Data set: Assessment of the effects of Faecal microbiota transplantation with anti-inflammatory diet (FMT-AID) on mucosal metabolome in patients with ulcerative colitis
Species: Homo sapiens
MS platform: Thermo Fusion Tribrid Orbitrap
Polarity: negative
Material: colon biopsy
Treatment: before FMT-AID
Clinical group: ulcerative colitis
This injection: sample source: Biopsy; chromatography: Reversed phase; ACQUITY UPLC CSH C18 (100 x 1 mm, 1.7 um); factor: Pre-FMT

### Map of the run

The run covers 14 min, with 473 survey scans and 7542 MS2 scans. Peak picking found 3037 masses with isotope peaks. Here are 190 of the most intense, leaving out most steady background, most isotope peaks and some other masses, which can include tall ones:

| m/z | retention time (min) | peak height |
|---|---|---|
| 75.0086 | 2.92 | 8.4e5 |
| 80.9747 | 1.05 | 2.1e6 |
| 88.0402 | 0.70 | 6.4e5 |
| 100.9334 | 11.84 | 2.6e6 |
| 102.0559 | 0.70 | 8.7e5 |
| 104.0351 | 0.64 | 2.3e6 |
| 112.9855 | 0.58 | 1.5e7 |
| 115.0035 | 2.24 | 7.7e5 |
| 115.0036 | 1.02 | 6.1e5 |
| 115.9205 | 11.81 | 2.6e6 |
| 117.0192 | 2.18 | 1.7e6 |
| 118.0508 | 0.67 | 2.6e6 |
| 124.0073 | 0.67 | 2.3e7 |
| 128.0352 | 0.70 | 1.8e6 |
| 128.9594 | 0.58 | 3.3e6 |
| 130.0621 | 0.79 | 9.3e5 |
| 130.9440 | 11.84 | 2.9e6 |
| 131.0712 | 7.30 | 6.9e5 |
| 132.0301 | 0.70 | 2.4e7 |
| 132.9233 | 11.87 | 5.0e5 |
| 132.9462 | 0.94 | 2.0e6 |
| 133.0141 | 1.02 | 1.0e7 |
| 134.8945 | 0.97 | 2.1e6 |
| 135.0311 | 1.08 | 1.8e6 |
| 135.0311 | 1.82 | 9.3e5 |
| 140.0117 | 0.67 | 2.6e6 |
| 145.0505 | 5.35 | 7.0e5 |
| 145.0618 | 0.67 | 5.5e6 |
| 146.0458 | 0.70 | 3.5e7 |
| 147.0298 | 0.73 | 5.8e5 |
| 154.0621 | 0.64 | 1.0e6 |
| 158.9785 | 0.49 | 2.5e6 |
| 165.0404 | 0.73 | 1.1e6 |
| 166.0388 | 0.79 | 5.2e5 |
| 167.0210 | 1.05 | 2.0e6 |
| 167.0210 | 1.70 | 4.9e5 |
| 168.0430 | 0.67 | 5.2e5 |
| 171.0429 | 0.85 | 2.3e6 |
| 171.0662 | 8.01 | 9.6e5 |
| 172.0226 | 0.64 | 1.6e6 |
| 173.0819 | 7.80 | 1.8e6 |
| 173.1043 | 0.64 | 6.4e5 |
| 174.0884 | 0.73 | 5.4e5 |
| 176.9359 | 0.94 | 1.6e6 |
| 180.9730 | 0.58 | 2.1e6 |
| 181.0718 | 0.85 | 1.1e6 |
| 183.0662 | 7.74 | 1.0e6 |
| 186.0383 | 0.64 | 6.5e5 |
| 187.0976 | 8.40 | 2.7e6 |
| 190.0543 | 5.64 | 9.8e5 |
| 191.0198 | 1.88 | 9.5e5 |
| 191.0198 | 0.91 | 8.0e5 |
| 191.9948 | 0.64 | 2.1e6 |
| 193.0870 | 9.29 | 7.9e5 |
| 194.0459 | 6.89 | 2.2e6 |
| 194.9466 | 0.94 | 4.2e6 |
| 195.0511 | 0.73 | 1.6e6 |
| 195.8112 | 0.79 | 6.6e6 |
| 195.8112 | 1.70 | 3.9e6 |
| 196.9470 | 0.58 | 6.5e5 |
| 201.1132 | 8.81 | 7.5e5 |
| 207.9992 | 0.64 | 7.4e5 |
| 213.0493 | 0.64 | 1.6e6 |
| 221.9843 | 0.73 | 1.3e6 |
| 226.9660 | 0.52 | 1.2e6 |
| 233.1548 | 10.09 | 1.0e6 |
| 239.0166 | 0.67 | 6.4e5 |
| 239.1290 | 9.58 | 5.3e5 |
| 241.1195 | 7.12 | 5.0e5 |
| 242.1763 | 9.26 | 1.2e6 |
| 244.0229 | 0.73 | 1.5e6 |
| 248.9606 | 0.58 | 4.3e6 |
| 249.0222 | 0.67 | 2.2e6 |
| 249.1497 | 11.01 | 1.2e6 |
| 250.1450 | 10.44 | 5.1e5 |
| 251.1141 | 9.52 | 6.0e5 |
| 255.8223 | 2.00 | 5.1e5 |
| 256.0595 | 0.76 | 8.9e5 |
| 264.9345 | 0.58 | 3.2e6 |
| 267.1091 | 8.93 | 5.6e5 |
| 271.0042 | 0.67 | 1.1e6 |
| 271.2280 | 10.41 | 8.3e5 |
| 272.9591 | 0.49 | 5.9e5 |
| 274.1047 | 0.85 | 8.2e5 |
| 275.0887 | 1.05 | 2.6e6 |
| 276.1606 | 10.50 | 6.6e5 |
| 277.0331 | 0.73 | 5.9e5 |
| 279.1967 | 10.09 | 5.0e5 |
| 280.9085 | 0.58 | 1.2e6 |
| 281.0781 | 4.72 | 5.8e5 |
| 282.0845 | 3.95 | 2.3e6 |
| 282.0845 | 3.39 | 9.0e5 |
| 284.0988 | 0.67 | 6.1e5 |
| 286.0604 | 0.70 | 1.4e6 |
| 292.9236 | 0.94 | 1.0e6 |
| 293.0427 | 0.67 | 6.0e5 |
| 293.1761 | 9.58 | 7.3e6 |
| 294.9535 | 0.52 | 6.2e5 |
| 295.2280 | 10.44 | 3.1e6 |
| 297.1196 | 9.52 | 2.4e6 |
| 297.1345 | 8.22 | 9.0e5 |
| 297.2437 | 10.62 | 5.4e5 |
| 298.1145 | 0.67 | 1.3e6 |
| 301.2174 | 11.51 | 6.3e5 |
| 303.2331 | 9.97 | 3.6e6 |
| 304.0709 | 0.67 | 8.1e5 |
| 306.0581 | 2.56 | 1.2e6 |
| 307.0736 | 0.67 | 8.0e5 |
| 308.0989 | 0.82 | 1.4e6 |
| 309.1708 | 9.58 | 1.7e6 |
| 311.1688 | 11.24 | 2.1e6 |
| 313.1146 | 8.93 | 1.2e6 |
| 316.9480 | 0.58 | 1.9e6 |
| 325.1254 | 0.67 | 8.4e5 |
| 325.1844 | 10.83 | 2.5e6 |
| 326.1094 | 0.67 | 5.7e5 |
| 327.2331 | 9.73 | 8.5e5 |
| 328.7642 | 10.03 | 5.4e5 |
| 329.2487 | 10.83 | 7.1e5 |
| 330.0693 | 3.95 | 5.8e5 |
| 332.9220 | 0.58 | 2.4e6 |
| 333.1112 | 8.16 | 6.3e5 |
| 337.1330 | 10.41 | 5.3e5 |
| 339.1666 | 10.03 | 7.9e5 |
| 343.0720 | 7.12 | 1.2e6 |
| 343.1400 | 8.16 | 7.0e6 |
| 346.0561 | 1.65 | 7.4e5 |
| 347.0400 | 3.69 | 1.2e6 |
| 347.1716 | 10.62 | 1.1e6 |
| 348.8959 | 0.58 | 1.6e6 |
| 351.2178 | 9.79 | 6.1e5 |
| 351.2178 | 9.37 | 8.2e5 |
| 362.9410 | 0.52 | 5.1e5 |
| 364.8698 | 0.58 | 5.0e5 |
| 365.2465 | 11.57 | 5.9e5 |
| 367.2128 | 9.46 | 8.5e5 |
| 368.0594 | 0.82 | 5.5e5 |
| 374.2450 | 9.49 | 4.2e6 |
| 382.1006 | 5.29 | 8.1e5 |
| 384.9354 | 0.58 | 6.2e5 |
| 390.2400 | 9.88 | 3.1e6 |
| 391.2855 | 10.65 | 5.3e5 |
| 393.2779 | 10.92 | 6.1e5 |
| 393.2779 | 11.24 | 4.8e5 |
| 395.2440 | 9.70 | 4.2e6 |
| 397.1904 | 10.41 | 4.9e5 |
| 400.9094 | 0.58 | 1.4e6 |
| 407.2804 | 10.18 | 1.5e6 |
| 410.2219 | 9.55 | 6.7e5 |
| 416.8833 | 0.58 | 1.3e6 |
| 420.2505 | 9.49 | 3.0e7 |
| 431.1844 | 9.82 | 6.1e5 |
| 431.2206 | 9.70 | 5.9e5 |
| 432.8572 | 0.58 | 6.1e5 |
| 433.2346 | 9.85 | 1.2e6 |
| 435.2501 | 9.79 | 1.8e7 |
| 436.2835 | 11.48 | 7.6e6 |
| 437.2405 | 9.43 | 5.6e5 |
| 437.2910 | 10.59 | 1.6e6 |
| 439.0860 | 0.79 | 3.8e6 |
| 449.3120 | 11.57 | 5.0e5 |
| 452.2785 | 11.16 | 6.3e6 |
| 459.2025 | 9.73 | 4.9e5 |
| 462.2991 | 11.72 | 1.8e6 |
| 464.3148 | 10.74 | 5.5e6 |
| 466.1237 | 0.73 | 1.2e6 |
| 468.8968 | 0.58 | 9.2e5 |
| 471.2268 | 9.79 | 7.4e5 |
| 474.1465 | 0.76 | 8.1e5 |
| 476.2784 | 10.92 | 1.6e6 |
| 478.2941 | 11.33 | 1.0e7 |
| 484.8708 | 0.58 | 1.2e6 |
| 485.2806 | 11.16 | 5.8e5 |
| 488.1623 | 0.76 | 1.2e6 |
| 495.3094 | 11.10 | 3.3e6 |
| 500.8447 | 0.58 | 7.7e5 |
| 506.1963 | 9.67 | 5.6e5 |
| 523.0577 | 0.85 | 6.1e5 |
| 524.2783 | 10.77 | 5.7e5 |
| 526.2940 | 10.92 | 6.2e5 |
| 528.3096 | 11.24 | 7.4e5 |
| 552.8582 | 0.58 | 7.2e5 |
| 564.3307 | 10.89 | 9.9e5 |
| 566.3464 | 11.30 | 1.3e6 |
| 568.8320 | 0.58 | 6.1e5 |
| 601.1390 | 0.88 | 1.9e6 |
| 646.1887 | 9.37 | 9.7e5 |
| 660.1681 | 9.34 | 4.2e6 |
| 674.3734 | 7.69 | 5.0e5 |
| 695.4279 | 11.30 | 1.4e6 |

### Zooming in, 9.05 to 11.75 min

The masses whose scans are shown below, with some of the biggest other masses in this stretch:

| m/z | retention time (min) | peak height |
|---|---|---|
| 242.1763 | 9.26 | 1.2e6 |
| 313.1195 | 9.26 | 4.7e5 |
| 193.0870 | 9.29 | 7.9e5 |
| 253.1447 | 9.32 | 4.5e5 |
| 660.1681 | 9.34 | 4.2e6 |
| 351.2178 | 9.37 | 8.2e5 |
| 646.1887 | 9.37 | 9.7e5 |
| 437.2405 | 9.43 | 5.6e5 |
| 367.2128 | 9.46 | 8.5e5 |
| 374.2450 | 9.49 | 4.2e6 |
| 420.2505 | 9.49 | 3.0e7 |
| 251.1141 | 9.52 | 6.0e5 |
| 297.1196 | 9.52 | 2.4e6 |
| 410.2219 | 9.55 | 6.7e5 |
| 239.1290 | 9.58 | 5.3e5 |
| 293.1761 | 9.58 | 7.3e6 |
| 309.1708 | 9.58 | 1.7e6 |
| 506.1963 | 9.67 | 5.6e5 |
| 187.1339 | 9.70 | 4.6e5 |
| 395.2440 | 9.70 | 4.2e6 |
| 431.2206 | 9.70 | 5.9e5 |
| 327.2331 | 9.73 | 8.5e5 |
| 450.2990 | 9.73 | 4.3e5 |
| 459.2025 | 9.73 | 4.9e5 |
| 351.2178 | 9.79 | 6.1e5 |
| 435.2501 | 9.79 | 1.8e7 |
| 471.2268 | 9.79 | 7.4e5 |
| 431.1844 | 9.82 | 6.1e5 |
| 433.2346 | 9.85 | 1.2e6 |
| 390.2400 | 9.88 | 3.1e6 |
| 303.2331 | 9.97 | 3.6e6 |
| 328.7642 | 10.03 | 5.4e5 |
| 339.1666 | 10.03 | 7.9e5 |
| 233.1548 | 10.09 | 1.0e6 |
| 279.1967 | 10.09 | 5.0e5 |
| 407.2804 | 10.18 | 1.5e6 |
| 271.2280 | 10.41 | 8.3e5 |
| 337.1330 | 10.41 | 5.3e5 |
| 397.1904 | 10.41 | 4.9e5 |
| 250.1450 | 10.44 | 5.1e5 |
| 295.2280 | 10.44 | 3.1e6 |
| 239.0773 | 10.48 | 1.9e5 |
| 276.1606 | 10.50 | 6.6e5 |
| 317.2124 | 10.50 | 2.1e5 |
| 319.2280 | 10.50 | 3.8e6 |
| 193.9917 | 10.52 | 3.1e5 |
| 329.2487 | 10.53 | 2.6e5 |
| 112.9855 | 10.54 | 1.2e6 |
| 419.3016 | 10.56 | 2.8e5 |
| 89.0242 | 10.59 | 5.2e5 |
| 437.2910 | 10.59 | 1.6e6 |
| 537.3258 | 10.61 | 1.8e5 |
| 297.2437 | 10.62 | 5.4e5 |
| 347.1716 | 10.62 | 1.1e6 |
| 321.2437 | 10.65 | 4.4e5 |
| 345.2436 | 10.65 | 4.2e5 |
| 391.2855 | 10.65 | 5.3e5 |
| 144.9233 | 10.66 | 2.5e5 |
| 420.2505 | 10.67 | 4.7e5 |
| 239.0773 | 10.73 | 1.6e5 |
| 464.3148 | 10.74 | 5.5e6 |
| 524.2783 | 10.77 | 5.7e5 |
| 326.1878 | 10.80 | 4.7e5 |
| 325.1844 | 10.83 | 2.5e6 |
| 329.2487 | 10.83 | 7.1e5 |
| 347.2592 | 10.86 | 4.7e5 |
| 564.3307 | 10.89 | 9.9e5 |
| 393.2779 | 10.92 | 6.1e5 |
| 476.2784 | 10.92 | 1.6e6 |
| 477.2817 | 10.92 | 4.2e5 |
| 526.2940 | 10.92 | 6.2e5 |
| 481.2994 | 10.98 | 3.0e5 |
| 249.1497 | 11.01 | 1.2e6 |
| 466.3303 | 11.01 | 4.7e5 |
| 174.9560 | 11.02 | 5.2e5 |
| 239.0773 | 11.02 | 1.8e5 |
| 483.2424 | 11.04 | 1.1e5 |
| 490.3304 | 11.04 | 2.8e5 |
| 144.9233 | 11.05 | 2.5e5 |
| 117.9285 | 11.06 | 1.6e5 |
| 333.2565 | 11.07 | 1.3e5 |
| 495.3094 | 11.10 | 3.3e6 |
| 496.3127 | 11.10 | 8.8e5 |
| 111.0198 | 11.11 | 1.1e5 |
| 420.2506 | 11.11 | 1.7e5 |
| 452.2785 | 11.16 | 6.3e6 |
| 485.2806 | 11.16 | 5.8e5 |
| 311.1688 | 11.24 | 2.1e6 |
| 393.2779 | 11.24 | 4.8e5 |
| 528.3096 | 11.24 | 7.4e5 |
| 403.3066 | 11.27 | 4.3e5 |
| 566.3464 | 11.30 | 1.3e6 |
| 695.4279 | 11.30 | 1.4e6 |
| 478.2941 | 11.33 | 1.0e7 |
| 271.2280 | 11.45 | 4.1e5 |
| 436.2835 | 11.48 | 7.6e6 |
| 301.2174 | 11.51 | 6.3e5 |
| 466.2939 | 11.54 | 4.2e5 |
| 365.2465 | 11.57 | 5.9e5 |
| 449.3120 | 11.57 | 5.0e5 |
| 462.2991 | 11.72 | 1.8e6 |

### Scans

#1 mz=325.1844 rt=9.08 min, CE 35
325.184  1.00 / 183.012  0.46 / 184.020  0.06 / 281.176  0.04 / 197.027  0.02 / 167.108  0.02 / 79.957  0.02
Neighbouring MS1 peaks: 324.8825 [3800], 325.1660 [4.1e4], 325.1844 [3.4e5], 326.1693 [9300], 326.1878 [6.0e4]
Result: C18H29O3S-; most likely C18H30O3S as [M-H]-. No structure assigned. Confidence 0.98. Likely class: Benzene and substituted derivatives.
Fragment ions:
167.108 C10H15O2- (C8H14OS lost)
183.012 C8H7O3S- (C10H22 lost)
184.020 C8H8O3S-•
197.027 C9H9O3S- (C9H20 lost)
325.184 C18H29O3S- precursor
Chance of each structure for C18H30O3S [M-H]-:
4-dodecan-2-ylbenzenesulfonic acid, CCCCCCCCCCC(C)c1ccc(S(=O)(=O)O)cc1 0.24
4-dodecan-3-ylbenzenesulfonic acid, CCCCCCCCCC(CC)c1ccc(S(=O)(=O)O)cc1 0.23
Dodecylbenzenesulfonic acid, CCCCCCCCCCCCc1ccc(S(=O)(=O)O)cc1 0.05
something else 0.48

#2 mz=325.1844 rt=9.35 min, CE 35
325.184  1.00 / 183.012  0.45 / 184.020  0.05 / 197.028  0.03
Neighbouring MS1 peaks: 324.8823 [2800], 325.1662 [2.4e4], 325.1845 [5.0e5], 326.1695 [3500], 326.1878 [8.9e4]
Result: Tentatively 4-dodecan-6-ylbenzenesulfonic acid, CCCCCCC(CCCCC)c1ccc(S(=O)(=O)O)cc1 or a related isomer (C18H30O3S, [M-H]-). Confidence 0.52.
Fragment ions:
183.012 C8H7O3S- (C10H22 lost)
184.020 C8H8O3S-•
197.028 C9H9O3S- (C9H20 lost)
325.184 C18H29O3S- precursor

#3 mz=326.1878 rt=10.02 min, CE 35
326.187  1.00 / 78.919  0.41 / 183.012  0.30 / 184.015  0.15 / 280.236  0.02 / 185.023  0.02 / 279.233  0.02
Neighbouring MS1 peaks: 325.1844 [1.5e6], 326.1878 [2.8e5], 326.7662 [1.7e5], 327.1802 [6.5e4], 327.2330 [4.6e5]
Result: Ion formula C18H29O3S-; adduct and structure open. The selected precursor is its M+1 isotope peak.

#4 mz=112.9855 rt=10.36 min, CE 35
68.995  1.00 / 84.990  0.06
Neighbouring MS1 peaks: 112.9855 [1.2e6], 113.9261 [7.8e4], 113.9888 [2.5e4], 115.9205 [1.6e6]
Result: [M-H]- of C2HF3O2, probably Trifluoroacetic acid, O=C(O)C(F)(F)F. Confidence 0.81.
Fragment ions:
68.995 CF3- (CO2 lost)
84.990 CF3O- (CO lost)
Chance of each structure for C2HF3O2 [M-H]-:
Trifluoroacetic acid, O=C(O)C(F)(F)F 0.81
something else 0.19

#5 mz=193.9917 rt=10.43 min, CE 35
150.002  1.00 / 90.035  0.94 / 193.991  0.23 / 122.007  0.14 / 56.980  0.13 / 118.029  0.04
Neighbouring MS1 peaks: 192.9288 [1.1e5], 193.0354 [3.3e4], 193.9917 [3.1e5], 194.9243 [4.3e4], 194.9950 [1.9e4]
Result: C8H4NO3S-; most likely C8H5NO3S as [M-H]-. No structure assigned. Confidence 0.98.
Fragment ions:
56.980 C2HS- (C6H3NO3 lost)
90.035 C6H4N- (C2O3S lost)
118.029 C7H4NO- (CO2S lost)
122.007 C6H4NS- (C2O3 lost)
150.002 C7H4NOS- (CO2 lost)
193.991 C8H4NO3S- precursor

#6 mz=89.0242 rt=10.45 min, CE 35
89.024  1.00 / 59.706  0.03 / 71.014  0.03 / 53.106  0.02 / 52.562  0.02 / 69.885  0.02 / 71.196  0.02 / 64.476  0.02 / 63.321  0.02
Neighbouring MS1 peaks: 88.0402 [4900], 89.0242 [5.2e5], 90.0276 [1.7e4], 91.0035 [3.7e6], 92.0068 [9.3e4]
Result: Ion formula C3H5O3-; adduct and structure open. This scan alone may not settle the call.

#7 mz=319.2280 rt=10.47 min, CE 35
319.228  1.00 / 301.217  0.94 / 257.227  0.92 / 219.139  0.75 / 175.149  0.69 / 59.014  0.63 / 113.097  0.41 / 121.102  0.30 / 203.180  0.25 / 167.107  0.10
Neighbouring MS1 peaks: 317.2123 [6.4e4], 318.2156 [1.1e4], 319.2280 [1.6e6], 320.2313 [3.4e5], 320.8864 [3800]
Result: [M-H]- of FA 20:4;O, C20H32O3; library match, given at the level the spectrum supports.
Fragment ions:
59.014 C2H3O2-
113.097 C7H13O-
121.102 C9H13- (C11H18O3 lost)
167.107 C10H15O2- (C10H16O lost)
175.149 C13H19- (C7H12O3 lost)
203.180 C15H23- (C5H8O3 lost)
219.139 C14H19O2- (C6H12O lost)
257.227 C19H29- (CH2O3 lost)
301.217 C20H29O2- (H2O lost)
319.228 C20H31O3- precursor

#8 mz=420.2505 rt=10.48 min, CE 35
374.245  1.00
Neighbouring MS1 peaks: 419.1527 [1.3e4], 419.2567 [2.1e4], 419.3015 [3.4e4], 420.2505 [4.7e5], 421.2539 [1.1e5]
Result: Ion formula C22H34N3O5-; adduct and structure open. Confidence 0.98. Likely class: Benzene and substituted derivatives.
Fragment ions:
374.245 C21H32N3O3- (CH2O2 lost)

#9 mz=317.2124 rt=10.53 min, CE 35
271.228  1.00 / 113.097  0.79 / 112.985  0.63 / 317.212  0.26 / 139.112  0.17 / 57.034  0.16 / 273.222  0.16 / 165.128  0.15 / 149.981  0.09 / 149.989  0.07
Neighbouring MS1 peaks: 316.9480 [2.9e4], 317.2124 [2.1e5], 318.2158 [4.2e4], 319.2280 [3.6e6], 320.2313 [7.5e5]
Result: Tentative composition C20H29O3-.

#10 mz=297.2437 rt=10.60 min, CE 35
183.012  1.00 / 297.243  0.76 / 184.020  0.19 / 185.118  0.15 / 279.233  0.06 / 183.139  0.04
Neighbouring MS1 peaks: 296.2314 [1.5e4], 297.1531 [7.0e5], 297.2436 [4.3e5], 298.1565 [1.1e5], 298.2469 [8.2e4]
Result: C18H33O3-; most likely C18H34O3 as [M-H]-. No structure assigned. The spectrum may be mixed.

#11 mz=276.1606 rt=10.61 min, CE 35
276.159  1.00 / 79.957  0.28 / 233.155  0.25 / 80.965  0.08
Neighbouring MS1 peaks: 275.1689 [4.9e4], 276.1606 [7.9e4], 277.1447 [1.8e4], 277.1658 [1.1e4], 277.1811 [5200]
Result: Tentative composition C16H22NO3-.

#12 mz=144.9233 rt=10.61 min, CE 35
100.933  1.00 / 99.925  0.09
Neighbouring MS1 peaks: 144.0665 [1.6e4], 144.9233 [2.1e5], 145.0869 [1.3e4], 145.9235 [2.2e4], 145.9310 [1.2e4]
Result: Likely inorganic or metal-containing ion. Confidence 0.80.

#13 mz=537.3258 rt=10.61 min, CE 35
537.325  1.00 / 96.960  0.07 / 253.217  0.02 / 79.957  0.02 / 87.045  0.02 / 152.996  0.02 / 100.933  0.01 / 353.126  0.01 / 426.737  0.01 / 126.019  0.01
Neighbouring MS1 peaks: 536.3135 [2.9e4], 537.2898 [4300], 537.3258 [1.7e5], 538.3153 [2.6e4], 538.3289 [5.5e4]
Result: Ion formula C30H49O6S-; adduct and structure open. This scan alone may not settle the call.

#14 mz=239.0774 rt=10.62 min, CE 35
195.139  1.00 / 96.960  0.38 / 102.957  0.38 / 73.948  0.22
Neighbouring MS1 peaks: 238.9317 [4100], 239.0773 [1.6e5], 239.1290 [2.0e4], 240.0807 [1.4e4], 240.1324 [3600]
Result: Ion formula C8H15O8-; adduct and structure open. This scan alone may not settle the call. Much of the strong signal is not assigned to this ion.

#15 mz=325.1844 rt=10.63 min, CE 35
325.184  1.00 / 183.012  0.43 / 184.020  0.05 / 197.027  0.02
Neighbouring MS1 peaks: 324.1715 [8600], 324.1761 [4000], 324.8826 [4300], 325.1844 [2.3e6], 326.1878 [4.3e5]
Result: Tentatively 4-dodecan-6-ylbenzenesulfonic acid, CCCCCCC(CCCCC)c1ccc(S(=O)(=O)O)cc1 or a related isomer (C18H30O3S, [M-H]-). Confidence 0.52. Likely class: Benzene and substituted derivatives.
Fragment ions:
183.012 C8H7O3S- (C10H22 lost)
184.020 C8H8O3S-•
197.027 C9H9O3S- (C9H20 lost)
325.184 C18H29O3S- precursor

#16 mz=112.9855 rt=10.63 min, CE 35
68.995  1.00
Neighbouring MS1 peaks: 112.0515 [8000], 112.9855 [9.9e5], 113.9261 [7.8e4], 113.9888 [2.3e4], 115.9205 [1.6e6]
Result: [M-H]- of C2HF3O2; best candidate, uncertain: Trifluoroacetic acid, O=C(O)C(F)(F)F. Confidence 0.60. Likely class: Carboxylic acids and derivatives.
Fragment ions:
68.995 CF3- (CO2 lost)
Chance of each structure for C2HF3O2 [M-H]-:
Trifluoroacetic acid, O=C(O)C(F)(F)F 0.60
something else 0.40

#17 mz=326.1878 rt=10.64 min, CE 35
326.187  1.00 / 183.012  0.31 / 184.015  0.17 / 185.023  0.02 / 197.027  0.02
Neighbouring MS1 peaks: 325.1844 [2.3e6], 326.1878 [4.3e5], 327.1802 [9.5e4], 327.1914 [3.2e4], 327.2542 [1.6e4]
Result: Tentatively 4-dodecan-6-ylbenzenesulfonic acid, CCCCCCC(CCCCC)c1ccc(S(=O)(=O)O)cc1 or a related isomer (C18H30O3S, [M-H]-). Confidence 0.51. Likely class: Benzene and substituted derivatives. The selected precursor is its M+1 isotope peak.

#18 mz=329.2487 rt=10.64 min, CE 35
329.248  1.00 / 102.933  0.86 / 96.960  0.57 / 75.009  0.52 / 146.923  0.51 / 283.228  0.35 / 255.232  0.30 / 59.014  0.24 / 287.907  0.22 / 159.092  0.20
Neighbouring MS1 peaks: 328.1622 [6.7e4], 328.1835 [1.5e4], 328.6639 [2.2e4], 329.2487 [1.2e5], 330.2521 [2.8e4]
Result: Ion formula C22H33O2-; adduct and structure open. This scan alone may not settle the call. Much of the strong signal is not assigned to this ion.

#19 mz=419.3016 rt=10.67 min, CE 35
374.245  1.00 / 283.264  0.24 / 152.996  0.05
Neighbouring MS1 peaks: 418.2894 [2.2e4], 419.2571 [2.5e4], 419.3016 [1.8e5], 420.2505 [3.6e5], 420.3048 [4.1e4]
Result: Tentative composition C22H43O7-. This scan alone may not settle the call. Much of the strong signal is not assigned to this ion.

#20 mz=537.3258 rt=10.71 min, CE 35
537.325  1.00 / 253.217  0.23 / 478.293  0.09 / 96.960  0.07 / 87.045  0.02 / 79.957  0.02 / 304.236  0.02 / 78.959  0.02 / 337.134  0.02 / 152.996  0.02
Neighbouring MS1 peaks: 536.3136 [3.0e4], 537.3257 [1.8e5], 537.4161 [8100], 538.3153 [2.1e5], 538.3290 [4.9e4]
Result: C30H49O6S-; most likely C30H50O6S as [M-H]-. No structure assigned. This scan alone may not settle the call. Confidence 0.88.
Fragment ions:
87.045 C4H7O2-
96.960 HO4S-
253.217 C16H29O2-
537.325 C30H49O6S- precursor
Chance of each structure for C30H50O6S [M-H]-:
CC(C)=CC(O)CC(C)C1CCC2(C)C3CCC4C(C)(CO)C(OS(=O)(=O)O)CCC45CC35CCC12C 0.12
something else 0.88

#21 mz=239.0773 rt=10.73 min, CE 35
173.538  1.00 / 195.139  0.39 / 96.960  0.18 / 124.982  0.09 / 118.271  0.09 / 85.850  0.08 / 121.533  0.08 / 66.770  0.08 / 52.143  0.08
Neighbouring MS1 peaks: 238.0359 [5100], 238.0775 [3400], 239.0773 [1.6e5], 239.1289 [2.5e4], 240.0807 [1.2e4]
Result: Tentative composition C8H15O8-. Much of the strong signal is not assigned to this ion.

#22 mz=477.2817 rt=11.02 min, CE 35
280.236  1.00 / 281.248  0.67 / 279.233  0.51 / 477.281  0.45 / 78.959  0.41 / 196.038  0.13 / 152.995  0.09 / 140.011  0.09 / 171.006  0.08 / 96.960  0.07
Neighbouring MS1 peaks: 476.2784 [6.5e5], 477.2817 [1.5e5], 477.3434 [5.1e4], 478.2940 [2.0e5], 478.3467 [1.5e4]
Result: Ion formula C23H43NO7P-; adduct and structure open. The selected precursor is its M+1 isotope peak. Confidence 0.98.

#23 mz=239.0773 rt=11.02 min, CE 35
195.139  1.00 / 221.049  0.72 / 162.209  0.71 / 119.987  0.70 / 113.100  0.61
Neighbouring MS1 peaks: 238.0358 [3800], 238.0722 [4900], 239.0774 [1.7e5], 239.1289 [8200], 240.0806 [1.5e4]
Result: Tentative composition C8H15O8-. Much of the strong signal is not assigned to this ion.

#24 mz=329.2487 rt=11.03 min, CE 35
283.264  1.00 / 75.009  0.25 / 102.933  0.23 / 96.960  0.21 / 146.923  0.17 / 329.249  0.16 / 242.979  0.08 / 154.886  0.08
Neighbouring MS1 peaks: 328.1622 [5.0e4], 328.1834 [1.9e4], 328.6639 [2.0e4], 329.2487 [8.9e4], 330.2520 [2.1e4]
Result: Tentative composition C22H33O2-. This scan alone may not settle the call. Much of the strong signal is not assigned to this ion.

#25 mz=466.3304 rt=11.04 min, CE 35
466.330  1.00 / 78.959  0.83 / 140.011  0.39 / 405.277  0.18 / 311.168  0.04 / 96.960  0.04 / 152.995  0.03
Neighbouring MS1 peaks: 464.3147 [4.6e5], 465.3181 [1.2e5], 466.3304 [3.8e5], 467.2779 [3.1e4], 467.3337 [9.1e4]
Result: Tentatively the lipid LPE O-18:0 (C23H50NO6P, [M-H]-). Confidence 0.67.
Fragment ions:
78.959 O3P-
140.011 C2H7NO4P-
152.995 C3H6O5P-
405.277 C21H42O5P- (C2H7NO lost)
466.330 C23H49NO6P- precursor

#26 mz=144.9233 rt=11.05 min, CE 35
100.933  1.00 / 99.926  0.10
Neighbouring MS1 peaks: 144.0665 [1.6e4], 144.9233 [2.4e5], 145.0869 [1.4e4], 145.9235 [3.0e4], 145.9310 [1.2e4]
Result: Likely inorganic or metal-containing ion. Confidence 0.80.

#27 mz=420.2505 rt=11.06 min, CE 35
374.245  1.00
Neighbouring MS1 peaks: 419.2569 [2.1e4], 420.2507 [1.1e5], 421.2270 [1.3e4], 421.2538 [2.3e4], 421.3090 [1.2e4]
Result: Tentative composition C22H34N3O5-. Confidence 0.56.
Fragment ions:
374.245 C21H32N3O3- (CH2O2 lost)

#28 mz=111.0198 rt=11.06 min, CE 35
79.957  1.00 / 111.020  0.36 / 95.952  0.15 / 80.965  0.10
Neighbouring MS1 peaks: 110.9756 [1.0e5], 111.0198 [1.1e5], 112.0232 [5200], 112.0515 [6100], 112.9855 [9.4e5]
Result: Likely inorganic or metal-containing ion. Confidence 0.80. The spectrum may be mixed.

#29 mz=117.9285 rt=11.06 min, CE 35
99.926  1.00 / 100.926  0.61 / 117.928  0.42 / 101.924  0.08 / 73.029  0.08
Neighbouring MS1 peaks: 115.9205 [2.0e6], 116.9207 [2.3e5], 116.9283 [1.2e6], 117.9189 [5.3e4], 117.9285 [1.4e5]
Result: Likely inorganic or metal-containing ion. Confidence 0.80.

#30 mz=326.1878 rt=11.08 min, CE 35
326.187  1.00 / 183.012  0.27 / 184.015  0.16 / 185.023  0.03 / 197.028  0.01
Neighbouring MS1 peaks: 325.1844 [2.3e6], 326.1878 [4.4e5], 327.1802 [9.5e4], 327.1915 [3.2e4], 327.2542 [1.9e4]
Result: Tentatively 4-dodecan-6-ylbenzenesulfonic acid, CCCCCCC(CCCCC)c1ccc(S(=O)(=O)O)cc1 or a related isomer (C18H30O3S, [M-H]-). The selected precursor is its M+1 isotope peak. Confidence 0.51.

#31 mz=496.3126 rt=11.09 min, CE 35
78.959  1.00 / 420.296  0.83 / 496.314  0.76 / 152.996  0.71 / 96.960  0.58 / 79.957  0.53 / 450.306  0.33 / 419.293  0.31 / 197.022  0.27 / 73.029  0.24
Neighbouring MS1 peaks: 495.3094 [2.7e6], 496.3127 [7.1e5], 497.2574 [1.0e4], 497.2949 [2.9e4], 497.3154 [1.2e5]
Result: Tentative composition C24H48O8P-. The selected precursor is its M+1 isotope peak.

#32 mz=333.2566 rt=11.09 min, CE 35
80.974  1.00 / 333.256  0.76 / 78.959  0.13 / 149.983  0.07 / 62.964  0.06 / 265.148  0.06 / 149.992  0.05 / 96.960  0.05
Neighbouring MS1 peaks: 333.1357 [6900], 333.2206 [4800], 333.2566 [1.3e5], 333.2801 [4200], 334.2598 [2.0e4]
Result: Formula candidates: C18H38O3P- 0.49. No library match.

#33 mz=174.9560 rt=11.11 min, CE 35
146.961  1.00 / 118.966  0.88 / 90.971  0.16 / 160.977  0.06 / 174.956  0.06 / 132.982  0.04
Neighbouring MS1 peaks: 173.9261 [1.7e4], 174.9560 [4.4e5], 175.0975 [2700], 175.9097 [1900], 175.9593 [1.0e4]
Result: Likely calcium adduct ion: CaC3H3O6-. Confidence 0.89.

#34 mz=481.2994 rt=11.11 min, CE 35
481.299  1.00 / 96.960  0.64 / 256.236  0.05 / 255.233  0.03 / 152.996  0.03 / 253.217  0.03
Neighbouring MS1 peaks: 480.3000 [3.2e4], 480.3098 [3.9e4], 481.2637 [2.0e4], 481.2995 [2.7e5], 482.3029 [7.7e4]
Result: Tentatively larsucosterol, CC(CCCC(C)(C)O)C1CCC2C3CC=C4CC(OS(=O)(=O)O)CCC4(C)C3CCC12C or a related isomer (C27H46O5S, [M-H]-). Confidence 0.53.
Fragment ions:
96.960 HO4S-
253.217 C16H29O2-
255.233 C16H31O2-
481.299 C27H45O5S- precursor
Chance of each structure for C27H46O5S [M-H]-:
larsucosterol, CC(CCCC(C)(C)O)C1CCC2C3CC=C4CC(OS(=O)(=O)O)CCC4(C)C3CCC12C 0.30
hydroxycholesterol 3-sulfate, CC(C)C(O)CCC(C)C1CCC2C3CC=C4CC(OS(=O)(=O)O)CCC4(C)C3CCC12C 0.06
CC(C)CCCC(C)C1CCC2C3CC4OC45CC(OS(=O)(=O)O)CCC5(C)C3CCC12C 0.05
hydroxycholesterol 24-sulfate, CC(C)C(CCC(C)C1CCC2C3CC=C4CC(O)CCC4(C)C3CCC12C)OS(=O)(=O)O 0.05
something else 0.54

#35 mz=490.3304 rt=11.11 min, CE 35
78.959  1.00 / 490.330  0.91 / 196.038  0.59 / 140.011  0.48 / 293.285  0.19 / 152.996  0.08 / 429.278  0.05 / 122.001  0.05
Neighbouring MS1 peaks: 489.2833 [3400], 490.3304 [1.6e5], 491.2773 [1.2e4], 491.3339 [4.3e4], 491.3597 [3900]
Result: Tentatively the lipid LPE O-20:2 (C25H50NO6P, [M-H]-). Confidence 0.70.
Fragment ions:
78.959 O3P-
122.001 C2H5NO3P-
140.011 C2H7NO4P-
152.996 C3H6O5P-
196.038 C5H11NO5P-
293.285 C20H37O- (C5H12NO5P lost)
429.278 C23H42O5P- (C2H7NO lost)
490.330 C25H49NO6P- precursor

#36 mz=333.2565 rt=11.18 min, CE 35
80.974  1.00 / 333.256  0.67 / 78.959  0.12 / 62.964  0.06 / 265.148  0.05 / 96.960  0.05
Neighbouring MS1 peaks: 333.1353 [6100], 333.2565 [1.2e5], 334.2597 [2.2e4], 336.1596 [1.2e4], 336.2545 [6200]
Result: Tentative composition C18H38O3P-. May be an in-source fragment. Confidence 0.72.
Fragment ions:
78.959 O3P-
80.974 H2O3P-
333.256 C18H38O3P- precursor

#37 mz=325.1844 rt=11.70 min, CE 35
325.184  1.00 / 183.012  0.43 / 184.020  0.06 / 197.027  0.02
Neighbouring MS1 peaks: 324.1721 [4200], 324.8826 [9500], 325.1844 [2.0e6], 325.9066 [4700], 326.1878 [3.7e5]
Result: Ion formula C18H29O3S-; adduct and structure open. Confidence 1.00.
Fragment ions:
183.012 C8H7O3S- (C10H22 lost)
184.020 C8H8O3S-•
197.027 C9H9O3S- (C9H20 lost)
325.184 C18H29O3S- precursor

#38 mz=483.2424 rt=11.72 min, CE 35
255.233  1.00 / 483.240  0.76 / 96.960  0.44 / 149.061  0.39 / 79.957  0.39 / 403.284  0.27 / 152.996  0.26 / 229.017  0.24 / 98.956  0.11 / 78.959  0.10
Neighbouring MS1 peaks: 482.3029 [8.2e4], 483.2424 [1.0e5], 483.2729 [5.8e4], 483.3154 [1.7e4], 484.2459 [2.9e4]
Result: C25H39O7S-; most likely C25H40O7S as [M-H]-. No structure assigned. Confidence 0.85.
Fragment ions:
96.960 HO4S-
149.061 C9H9O2-
229.017 C9H9O5S-
255.233 C16H31O2-
403.284 C25H39O4- (SO3 lost)
483.240 C25H39O7S- precursor
Chance of each structure for C25H40O7S [M-H]-:
Cc1c(OS(=O)(=O)O)cc2c(c1C)OC(C)(CCCC(C)CCCC(C)CCC(=O)O)CC2 (in silico) 0.13
something else 0.87

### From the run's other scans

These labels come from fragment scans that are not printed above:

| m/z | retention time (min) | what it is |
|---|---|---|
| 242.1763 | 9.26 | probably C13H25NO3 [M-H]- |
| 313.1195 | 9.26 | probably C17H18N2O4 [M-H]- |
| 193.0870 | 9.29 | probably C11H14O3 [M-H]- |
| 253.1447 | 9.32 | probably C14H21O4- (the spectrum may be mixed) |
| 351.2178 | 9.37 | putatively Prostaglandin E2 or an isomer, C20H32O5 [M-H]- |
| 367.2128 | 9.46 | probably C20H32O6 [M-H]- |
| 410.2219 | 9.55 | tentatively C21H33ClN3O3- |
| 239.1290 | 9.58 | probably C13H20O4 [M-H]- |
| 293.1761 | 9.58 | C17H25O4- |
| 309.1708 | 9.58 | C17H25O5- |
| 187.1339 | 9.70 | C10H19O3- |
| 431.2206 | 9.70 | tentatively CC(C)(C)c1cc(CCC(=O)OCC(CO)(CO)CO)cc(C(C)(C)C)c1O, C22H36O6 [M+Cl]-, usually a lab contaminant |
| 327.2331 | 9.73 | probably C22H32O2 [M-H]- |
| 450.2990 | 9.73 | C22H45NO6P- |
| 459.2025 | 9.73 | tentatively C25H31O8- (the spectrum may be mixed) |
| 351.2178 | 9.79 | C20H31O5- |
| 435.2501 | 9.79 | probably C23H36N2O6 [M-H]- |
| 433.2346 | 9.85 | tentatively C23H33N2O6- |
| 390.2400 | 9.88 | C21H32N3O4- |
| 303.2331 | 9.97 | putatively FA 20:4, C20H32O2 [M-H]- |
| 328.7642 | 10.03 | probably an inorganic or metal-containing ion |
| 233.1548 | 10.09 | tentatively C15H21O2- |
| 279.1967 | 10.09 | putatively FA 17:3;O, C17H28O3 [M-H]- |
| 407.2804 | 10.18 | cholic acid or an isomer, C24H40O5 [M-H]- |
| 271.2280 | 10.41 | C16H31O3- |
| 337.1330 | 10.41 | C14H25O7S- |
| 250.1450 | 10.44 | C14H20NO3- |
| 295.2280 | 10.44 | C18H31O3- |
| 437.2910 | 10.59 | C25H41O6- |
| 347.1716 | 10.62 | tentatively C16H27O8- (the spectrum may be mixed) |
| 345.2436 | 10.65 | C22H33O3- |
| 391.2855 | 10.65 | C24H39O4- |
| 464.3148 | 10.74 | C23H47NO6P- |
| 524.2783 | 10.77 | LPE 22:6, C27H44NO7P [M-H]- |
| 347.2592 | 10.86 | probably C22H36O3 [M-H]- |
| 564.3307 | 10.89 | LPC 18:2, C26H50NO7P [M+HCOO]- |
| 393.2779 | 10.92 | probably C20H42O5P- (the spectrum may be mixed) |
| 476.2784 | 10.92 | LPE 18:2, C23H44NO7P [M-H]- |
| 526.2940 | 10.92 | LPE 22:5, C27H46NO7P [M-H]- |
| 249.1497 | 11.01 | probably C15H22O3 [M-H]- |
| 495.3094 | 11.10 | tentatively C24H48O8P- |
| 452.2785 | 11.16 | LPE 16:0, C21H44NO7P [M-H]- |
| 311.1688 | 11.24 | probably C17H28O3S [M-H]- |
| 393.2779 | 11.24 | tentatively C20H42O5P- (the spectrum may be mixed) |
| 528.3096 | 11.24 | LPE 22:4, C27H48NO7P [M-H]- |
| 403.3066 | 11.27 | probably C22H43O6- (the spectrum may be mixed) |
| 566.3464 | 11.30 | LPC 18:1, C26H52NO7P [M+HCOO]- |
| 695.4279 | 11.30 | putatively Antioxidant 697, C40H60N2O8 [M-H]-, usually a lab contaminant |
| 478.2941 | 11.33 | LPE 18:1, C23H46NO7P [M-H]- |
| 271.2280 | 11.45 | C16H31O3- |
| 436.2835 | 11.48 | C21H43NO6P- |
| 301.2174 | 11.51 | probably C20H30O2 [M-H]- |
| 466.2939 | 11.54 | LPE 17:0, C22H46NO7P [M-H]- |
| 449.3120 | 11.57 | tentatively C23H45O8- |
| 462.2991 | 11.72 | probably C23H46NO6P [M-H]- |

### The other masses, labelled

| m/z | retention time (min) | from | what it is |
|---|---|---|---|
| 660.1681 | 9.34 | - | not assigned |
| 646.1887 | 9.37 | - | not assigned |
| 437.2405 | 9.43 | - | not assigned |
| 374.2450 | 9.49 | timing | probably [M-H]- of the molecule that gives 410.2219 (tentatively C21H33N3O3) |
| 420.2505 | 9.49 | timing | probably [M+HCOO]- of the molecule that gives 410.2219 (tentatively C21H33N3O3) |
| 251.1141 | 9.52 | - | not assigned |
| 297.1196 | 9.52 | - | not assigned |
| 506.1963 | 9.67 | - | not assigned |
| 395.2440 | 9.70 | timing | probably [M-H]- of the molecule that gives 431.2206 (C22H36O6), usually a lab contaminant |
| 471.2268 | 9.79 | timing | probably [M+Cl]- of the molecule that gives 435.2501 (C23H36N2O6) |
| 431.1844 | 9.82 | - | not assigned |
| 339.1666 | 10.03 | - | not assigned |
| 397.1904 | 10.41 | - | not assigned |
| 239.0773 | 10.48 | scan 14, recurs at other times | probably C8H15O8- (the spectrum may be mixed) (perhaps background, or a peak's tail) |
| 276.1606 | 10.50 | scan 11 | tentatively C16H22NO3- |
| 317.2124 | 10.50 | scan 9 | tentatively C20H29O3- |
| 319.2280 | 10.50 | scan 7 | putatively FA 20:4;O, C20H32O3 [M-H]- |
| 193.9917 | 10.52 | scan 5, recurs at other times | probably C8H5NO3S [M-H]- (perhaps background, or a peak's tail) |
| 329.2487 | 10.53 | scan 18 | probably C22H33O2- (the spectrum may be mixed) |
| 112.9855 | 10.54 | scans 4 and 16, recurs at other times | likely Trifluoroacetic acid, C2HF3O2 [M-H]-, usually a lab contaminant (perhaps background, or a peak's tail) |
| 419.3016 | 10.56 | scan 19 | tentatively C22H43O7- (the spectrum may be mixed) |
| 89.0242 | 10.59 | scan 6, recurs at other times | probably C3H5O3- (perhaps background, or a peak's tail) |
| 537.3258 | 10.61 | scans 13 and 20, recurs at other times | probably C30H50O6S [M-H]- (perhaps background, or a peak's tail) |
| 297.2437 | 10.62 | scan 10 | probably C18H34O3 [M-H]- (the spectrum may be mixed) |
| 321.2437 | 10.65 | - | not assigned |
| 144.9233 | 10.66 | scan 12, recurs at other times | probably an inorganic or metal-containing ion (perhaps background, or a peak's tail) |
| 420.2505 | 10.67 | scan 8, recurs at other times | C22H34N3O5- (perhaps background, or a peak's tail) |
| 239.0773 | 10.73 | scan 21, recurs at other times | tentatively C8H15O8- (the spectrum may be mixed) (perhaps background, or a peak's tail) |
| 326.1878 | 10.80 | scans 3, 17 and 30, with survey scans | probably an isotope peak of 325.1844 |
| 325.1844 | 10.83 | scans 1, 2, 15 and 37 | tentatively 4-dodecan-6-ylbenzenesulfonic acid or an isomer, C18H30O3S [M-H]-, usually a lab contaminant |
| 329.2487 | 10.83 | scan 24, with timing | probably [M-H-H2O]- of the molecule that gives 347.2592 (C22H36O3) |
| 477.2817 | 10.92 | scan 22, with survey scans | probably an isotope peak of 476.2784 |
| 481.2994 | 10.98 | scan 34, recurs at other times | tentatively larsucosterol or an isomer, C27H46O5S [M-H]- (perhaps background, or a peak's tail) |
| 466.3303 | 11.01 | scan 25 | tentatively LPE O-18:0, C23H50NO6P [M-H]- |
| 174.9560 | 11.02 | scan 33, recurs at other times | probably a calcium adduct ion (perhaps background, or a peak's tail) |
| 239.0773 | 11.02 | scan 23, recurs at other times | tentatively C8H15O8- (the spectrum may be mixed) (perhaps background, or a peak's tail) |
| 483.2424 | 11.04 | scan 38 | probably C25H40O7S [M-H]- |
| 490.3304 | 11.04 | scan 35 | tentatively LPE O-20:2, C25H50NO6P [M-H]- |
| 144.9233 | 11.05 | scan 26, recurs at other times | probably an inorganic or metal-containing ion (perhaps background, or a peak's tail) |
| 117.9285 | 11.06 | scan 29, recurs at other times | probably an inorganic or metal-containing ion (perhaps background, or a peak's tail) |
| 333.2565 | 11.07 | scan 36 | tentatively C18H38O3P- |
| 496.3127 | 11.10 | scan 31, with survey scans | probably an isotope peak of 495.3094 |
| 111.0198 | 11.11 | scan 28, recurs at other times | probably an inorganic or metal-containing ion (perhaps background, or a peak's tail) |
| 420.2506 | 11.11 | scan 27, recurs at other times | tentatively C22H34N3O5- (perhaps background, or a peak's tail) |
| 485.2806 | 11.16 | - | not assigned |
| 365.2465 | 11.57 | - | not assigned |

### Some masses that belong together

- At 9.55 min, 3 masses probably come from one molecule, C21H33N3O3: 410.2219 [M+Cl]-, 374.2450 [M-H]- and 420.2505 [M+HCOO]-.
- At 9.70 min, 2 masses probably come from one molecule, tentatively CC(C)(C)c1cc(CCC(=O)OCC(CO)(CO)CO)cc(C(C)(C)C)c1O (C22H36O6), usually a lab contaminant: 431.2206 [M+Cl]- and 395.2440 [M-H]-.
- At 9.79 min, 2 masses probably come from one molecule, C23H36N2O6: 435.2501 [M-H]- and 471.2268 [M+Cl]-.
- At 10.86 min, 2 masses probably come from one molecule, C22H36O3: 347.2592 [M-H]- and 329.2487 [M-H-H2O]-.